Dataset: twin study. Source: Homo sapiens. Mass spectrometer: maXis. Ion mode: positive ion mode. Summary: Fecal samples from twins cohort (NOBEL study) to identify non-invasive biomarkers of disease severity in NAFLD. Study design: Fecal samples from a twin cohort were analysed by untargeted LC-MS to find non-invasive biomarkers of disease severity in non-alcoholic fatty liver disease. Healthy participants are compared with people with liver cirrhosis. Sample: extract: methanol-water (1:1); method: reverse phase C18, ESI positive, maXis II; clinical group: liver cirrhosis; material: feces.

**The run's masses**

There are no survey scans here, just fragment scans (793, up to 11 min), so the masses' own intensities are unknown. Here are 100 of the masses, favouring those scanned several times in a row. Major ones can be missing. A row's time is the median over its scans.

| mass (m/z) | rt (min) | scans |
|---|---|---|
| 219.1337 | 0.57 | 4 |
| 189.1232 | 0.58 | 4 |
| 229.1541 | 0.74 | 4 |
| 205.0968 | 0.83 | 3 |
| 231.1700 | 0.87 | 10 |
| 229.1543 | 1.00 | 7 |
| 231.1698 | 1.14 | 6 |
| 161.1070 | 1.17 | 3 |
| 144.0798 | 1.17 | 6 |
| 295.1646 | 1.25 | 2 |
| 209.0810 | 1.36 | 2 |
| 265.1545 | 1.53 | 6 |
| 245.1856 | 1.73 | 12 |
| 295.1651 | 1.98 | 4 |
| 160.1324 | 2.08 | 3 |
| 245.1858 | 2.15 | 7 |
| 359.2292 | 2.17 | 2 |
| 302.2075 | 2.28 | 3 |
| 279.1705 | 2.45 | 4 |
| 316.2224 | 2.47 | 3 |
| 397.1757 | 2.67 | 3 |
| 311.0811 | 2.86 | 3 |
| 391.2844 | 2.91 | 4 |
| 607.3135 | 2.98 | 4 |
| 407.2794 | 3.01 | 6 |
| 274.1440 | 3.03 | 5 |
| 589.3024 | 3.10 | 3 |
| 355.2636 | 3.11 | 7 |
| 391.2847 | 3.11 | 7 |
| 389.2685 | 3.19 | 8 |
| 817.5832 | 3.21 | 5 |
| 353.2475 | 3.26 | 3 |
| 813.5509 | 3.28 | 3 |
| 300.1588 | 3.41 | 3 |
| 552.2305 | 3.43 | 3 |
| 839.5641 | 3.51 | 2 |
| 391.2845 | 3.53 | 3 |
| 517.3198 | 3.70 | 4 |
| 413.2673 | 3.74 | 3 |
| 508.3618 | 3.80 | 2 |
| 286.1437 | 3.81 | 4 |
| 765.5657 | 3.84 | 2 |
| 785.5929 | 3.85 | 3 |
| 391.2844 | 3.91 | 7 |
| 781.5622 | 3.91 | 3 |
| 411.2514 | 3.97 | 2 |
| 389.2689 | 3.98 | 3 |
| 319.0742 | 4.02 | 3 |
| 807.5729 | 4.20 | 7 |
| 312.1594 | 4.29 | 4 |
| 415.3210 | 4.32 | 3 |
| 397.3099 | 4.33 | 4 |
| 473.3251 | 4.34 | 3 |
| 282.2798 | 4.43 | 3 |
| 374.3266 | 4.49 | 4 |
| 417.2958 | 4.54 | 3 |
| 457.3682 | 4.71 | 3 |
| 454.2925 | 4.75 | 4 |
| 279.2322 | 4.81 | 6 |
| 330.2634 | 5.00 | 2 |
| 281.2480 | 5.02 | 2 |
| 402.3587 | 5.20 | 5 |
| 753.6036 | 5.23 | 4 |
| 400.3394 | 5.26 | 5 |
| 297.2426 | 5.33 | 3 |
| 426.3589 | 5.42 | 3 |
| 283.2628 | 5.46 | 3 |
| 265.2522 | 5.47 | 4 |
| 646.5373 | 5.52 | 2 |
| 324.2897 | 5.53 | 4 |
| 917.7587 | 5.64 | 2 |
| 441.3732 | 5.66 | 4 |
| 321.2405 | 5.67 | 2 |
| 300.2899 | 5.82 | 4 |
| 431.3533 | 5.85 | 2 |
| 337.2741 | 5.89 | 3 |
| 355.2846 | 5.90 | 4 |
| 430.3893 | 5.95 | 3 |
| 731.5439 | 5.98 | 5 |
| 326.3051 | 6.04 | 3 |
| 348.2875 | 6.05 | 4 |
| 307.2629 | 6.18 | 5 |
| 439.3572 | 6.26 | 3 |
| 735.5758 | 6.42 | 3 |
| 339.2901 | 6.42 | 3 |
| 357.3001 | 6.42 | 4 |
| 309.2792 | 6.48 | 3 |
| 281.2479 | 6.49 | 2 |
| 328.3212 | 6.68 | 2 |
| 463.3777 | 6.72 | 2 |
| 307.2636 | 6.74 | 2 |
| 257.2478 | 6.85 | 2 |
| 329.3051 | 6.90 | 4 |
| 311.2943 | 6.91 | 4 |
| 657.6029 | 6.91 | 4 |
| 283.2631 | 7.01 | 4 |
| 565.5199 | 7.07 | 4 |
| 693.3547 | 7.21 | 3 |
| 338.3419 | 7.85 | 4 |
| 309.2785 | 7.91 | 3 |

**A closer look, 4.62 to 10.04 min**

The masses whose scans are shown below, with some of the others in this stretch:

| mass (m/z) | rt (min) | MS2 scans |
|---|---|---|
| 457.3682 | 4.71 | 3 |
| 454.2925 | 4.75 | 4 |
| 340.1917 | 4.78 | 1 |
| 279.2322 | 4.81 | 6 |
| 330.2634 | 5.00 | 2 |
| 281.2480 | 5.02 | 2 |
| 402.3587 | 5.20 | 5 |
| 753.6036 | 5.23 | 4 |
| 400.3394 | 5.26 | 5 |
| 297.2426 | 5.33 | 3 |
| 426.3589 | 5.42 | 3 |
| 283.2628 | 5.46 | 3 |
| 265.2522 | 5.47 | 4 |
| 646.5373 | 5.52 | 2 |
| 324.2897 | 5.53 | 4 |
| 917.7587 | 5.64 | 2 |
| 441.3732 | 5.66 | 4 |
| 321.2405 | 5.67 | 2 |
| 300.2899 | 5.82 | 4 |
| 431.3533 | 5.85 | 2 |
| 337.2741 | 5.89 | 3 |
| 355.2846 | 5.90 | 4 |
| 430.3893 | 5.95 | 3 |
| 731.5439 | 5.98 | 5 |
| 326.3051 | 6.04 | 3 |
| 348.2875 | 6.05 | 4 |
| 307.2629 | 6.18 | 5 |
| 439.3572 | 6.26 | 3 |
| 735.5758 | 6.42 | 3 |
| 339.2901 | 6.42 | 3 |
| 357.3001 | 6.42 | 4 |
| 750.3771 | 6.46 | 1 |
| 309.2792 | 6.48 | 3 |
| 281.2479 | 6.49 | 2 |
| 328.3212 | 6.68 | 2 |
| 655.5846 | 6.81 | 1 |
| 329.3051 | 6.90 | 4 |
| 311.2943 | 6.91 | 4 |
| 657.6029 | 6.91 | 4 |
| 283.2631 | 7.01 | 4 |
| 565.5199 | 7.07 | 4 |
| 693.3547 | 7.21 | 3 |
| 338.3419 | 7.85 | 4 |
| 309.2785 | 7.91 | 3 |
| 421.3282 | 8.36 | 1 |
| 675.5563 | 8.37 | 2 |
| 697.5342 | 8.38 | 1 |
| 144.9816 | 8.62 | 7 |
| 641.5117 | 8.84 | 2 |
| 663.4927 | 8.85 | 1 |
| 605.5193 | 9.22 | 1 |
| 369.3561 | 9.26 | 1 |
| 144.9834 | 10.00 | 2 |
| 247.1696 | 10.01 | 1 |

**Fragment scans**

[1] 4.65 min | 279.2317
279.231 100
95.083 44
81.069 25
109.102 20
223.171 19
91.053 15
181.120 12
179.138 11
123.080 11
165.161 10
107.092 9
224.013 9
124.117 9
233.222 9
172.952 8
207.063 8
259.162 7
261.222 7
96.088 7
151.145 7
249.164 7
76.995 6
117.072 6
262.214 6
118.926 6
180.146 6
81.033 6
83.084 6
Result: The ion is C18H31O2+.

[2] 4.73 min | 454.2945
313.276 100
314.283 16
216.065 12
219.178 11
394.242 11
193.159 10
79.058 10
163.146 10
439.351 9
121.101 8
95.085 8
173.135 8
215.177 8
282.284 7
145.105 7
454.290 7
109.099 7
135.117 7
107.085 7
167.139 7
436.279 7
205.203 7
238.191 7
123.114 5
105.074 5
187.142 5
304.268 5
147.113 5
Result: Tentative composition C21H45NO7P+.

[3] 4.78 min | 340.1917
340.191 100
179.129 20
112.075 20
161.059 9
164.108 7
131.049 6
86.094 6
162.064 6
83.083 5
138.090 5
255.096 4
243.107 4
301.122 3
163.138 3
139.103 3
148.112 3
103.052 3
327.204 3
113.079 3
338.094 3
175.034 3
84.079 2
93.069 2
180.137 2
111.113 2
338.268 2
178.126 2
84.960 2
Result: Tentative composition C21H26NO3+. A better scan would help confirm this.
Fragment ions:
- 93.069 C7H9+
- 112.075 C6H10NO+
- 131.049 C9H7O+
- 138.090 C8H12NO+
- 148.112 C10H14N+
- 161.059 C10H9O2+
- 179.129 C11H17NO+•
- 180.137 C11H18NO+
- 340.191 precursor

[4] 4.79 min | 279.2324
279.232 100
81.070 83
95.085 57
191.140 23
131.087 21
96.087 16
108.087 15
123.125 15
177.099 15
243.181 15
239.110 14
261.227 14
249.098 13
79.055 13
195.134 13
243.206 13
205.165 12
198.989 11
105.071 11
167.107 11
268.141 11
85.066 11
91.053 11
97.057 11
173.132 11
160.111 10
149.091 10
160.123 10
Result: The ion is C18H31O2+.

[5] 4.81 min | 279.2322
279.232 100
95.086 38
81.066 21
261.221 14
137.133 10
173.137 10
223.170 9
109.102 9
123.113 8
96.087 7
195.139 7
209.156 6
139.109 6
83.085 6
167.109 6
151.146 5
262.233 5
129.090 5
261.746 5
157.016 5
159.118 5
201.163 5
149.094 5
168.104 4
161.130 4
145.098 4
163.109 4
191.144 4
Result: The ion is C18H31O2+.

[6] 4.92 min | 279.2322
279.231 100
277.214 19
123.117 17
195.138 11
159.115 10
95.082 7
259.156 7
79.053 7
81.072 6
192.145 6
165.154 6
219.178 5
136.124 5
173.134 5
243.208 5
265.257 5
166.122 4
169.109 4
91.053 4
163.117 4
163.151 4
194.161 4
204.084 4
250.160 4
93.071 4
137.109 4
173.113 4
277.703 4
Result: Tentative composition C18H31O2+.

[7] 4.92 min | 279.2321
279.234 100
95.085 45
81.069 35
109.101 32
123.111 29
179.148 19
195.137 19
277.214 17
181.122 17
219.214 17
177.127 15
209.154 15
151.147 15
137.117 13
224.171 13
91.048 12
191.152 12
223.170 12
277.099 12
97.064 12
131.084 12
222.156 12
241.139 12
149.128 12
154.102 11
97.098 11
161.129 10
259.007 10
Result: Precursor loses C4H8 to 223.170. Ranked ion formulas (unconfirmed): C18H31O2+ 0.60. Assuming C18H31O2+: assigned product ions: 223.170 C14H23O2+, 209.154 C13H21O2+, 195.137 C12H19O2+, 181.122 C11H17O2+, 177.127 C12H17O+, 151.147 C11H19+, 109.101 C8H13+, 97.064 C6H9O+, 95.085 C7H11+, 81.069 C6H9+. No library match.

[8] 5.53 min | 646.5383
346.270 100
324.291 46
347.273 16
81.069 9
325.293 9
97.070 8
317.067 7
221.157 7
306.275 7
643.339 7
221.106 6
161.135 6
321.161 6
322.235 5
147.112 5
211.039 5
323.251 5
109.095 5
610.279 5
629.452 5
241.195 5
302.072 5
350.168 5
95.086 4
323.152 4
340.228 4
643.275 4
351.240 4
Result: By mass alone: 147.112 C6H15N2O2+, 81.069 C6H9+. No confident formula. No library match.

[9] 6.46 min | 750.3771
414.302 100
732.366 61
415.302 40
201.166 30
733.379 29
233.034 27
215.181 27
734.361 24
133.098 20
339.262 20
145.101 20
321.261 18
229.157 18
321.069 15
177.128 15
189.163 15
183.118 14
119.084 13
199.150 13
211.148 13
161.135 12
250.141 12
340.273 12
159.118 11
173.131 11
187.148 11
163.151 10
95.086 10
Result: Precursor loses H2O to 732.366. By mass alone: 145.101 C11H13+. No confident formula. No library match.

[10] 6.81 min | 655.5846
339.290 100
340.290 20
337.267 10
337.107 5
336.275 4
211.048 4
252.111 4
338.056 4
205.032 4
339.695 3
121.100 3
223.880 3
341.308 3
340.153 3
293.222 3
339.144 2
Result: Tentatively the lipid MG O-16:0 (C19H40O3, [2M+Na]+). Another ion of the same compound would help confirm this.
Fragment ions:
- 339.290 C21H39O3+

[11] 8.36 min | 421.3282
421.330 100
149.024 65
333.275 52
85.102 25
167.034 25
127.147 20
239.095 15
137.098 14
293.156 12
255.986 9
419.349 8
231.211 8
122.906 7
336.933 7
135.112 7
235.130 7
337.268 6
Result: Tentative composition C24H46NaO4+. Another ion of the same compound would help confirm this.

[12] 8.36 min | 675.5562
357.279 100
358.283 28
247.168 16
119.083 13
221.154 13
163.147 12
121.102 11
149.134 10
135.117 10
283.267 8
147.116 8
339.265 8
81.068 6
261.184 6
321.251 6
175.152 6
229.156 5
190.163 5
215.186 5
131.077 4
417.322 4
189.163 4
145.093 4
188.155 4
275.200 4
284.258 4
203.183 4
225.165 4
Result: The ion is C42H75O6+. A better scan would help confirm this.
Fragment ions:
- 121.102 C9H13+
- 135.117 C10H15+
- 147.116 C11H15+
- 163.147 C12H19+
- 189.163 C14H21+
- 221.154 C14H21O2+
- 247.168 C16H23O2+
- 261.184 C17H25O2+
- 275.200 C18H27O2+
- 357.279 C24H37O2+
- 417.322 C23H45O6+

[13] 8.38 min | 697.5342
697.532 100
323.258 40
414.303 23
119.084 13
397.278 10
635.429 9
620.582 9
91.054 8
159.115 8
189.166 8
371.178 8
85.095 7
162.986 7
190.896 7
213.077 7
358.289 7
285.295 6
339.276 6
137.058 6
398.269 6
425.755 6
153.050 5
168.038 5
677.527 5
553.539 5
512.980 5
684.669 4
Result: Tentative composition C42H74NaO6+. Another ion of the same compound would help confirm this.

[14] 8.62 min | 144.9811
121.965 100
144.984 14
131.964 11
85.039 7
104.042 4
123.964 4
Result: Reads as inorganic or metal-containing ion.

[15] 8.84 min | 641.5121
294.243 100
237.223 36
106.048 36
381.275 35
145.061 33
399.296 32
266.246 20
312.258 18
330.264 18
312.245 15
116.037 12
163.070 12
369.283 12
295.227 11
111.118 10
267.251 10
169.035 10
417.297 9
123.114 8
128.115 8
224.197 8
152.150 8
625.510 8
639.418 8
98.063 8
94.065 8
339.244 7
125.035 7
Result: Tentative composition C36H69N2O7+.
Fragment ions:
- 94.065 C6H8N+
- 116.037 C7H4N2+•
- 125.035 C5H5N2O2+
- 145.061 C5H9N2O3+
- 163.070 C5H11N2O4+
- 266.246 C17H32NO+
- 294.243 C18H32NO2+
- 295.227 C18H31O3+
- 312.245 C22H32O+•
- 330.264 C18H36NO4+
- 339.244 C22H31N2O+
- 381.275 C21H37N2O4+
- 417.297 C21H41N2O6+
Ranked candidates for C36H68N2O7 [M+H]+:
- NAGlySer 15:0/16:0, CCCCCCCCCCCCCCC(=O)OC(CCCCCCCC)CCCCCCC(=O)NCC(=O)NC(CO)C(=O)O 16%
- CC(C)CCCCCCCCCCCC(=O)OC(CCCCCCCCCCC(C)C)CC(=O)NCC(=O)NC(CO)C(=O)O 14%
- Topostin D (D640), CCCCCCCCCCCCCC(CC(=O)NCC(=O)NC(CO)C(=O)O)OC(=O)CCCCCCCCCCCC(C)C 9%
- CCCCCCCCCCCCCCCCCC(=O)OC(CCCCCC)CCCCCC(=O)NCC(=O)NC(CO)C(=O)O 3%
- CCCCCCCCCCCCCCCCCCCCC(=O)OC(CCC)CCCCCC(=O)NCC(=O)NC(CO)C(=O)O 3%
- none of these 55%

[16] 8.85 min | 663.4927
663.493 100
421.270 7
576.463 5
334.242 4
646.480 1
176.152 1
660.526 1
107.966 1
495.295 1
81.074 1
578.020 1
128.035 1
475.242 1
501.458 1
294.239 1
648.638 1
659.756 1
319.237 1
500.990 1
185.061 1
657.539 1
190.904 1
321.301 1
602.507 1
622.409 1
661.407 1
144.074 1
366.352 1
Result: The ion is C36H68N2NaO7+. A better scan would help confirm this.

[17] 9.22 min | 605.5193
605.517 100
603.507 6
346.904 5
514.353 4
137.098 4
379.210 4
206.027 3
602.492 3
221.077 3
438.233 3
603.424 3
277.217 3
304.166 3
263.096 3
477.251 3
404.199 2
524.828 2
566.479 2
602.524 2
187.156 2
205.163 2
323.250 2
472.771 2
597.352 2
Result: Tentative composition C37H70N2O2P+. A better scan would help confirm this.

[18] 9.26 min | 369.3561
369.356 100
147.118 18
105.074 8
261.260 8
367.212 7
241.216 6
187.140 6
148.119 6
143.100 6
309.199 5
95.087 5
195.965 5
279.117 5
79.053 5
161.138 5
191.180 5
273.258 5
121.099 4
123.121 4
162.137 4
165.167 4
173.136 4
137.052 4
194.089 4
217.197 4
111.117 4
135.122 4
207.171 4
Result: By mass alone: 111.117 C8H15+. No confident formula. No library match.

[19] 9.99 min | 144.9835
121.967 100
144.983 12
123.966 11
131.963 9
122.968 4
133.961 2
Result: Reads as inorganic or metal-containing ion.

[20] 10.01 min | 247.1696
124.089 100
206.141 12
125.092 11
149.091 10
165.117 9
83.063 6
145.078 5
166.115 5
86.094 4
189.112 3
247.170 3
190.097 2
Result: Tentative composition C16H23O2+. A better scan would help confirm this.

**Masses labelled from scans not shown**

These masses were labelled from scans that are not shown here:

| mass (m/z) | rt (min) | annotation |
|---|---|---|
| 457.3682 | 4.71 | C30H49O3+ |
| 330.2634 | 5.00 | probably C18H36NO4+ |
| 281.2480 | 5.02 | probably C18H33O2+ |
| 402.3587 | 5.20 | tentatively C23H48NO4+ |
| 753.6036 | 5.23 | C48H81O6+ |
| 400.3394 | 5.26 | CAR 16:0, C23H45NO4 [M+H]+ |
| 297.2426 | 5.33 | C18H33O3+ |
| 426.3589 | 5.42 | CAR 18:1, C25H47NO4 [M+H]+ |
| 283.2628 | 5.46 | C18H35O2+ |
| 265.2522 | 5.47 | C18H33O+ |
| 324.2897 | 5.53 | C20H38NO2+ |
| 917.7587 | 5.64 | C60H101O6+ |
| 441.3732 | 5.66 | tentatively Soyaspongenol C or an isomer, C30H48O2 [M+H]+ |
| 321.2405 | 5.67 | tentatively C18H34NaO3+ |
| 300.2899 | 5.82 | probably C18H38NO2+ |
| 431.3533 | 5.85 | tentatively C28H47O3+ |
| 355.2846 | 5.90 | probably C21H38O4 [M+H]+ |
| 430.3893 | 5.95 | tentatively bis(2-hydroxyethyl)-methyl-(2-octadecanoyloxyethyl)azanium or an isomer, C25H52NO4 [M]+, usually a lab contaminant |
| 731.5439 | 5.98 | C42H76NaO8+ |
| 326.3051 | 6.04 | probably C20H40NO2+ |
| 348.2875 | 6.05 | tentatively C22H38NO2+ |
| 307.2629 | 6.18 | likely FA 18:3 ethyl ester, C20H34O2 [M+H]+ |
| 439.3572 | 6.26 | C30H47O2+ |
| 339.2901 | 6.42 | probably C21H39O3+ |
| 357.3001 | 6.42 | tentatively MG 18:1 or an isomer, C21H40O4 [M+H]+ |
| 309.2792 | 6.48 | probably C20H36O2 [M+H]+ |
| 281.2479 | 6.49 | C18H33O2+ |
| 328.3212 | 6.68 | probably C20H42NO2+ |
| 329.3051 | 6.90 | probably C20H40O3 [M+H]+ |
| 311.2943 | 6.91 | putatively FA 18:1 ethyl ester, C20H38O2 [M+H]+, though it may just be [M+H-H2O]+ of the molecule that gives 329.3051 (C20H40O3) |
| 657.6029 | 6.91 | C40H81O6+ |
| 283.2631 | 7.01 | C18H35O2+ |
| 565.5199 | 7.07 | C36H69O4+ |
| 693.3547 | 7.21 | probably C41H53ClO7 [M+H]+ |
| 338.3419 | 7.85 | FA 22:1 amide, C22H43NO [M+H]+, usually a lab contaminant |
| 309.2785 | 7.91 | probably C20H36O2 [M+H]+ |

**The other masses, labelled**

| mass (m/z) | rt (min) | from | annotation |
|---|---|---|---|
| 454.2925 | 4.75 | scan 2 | tentatively C21H45NO7P+ |
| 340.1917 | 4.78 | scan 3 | tentatively C21H26NO3+ |
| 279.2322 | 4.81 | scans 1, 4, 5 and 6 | probably C18H31O2+ |
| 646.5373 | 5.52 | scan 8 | not assigned |
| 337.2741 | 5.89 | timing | probably [M+H-H2O]+ of the molecule that gives 355.2846 (C21H38O4) |
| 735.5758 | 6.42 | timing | probably [2M+Na]+ of the molecule that gives 357.3001 (tentatively MG 18:1 or an isomer) |
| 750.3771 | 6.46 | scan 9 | not assigned |
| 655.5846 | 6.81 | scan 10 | tentatively MG O-16:0, C19H40O3 [2M+Na]+ |
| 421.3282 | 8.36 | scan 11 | tentatively C24H46NaO4+ |
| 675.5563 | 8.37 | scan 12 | probably C42H75O6+ |
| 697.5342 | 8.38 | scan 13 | tentatively C42H74NaO6+ |
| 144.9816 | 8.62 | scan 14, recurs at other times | probably an inorganic or metal-containing ion (perhaps background, or a peak's tail) |
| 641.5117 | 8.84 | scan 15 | tentatively C36H69N2O7+ |
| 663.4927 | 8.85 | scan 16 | probably C36H68N2NaO7+ |
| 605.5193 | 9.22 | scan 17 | tentatively C37H70N2O2P+ |
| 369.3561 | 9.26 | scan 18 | not assigned |
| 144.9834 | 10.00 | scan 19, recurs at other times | probably an inorganic or metal-containing ion (perhaps background, or a peak's tail) |
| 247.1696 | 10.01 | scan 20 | tentatively C16H23O2+ |

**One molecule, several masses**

- At 5.90 min, 2 masses probably come from one molecule, C21H38O4: 355.2846 [M+H]+ and 337.2741 [M+H-H2O]+.
- At 6.42 min, 2 masses probably come from one molecule, tentatively MG 18:1 or an isomer (C21H40O4): 357.3001 [M+H]+ and 735.5758 [2M+Na]+.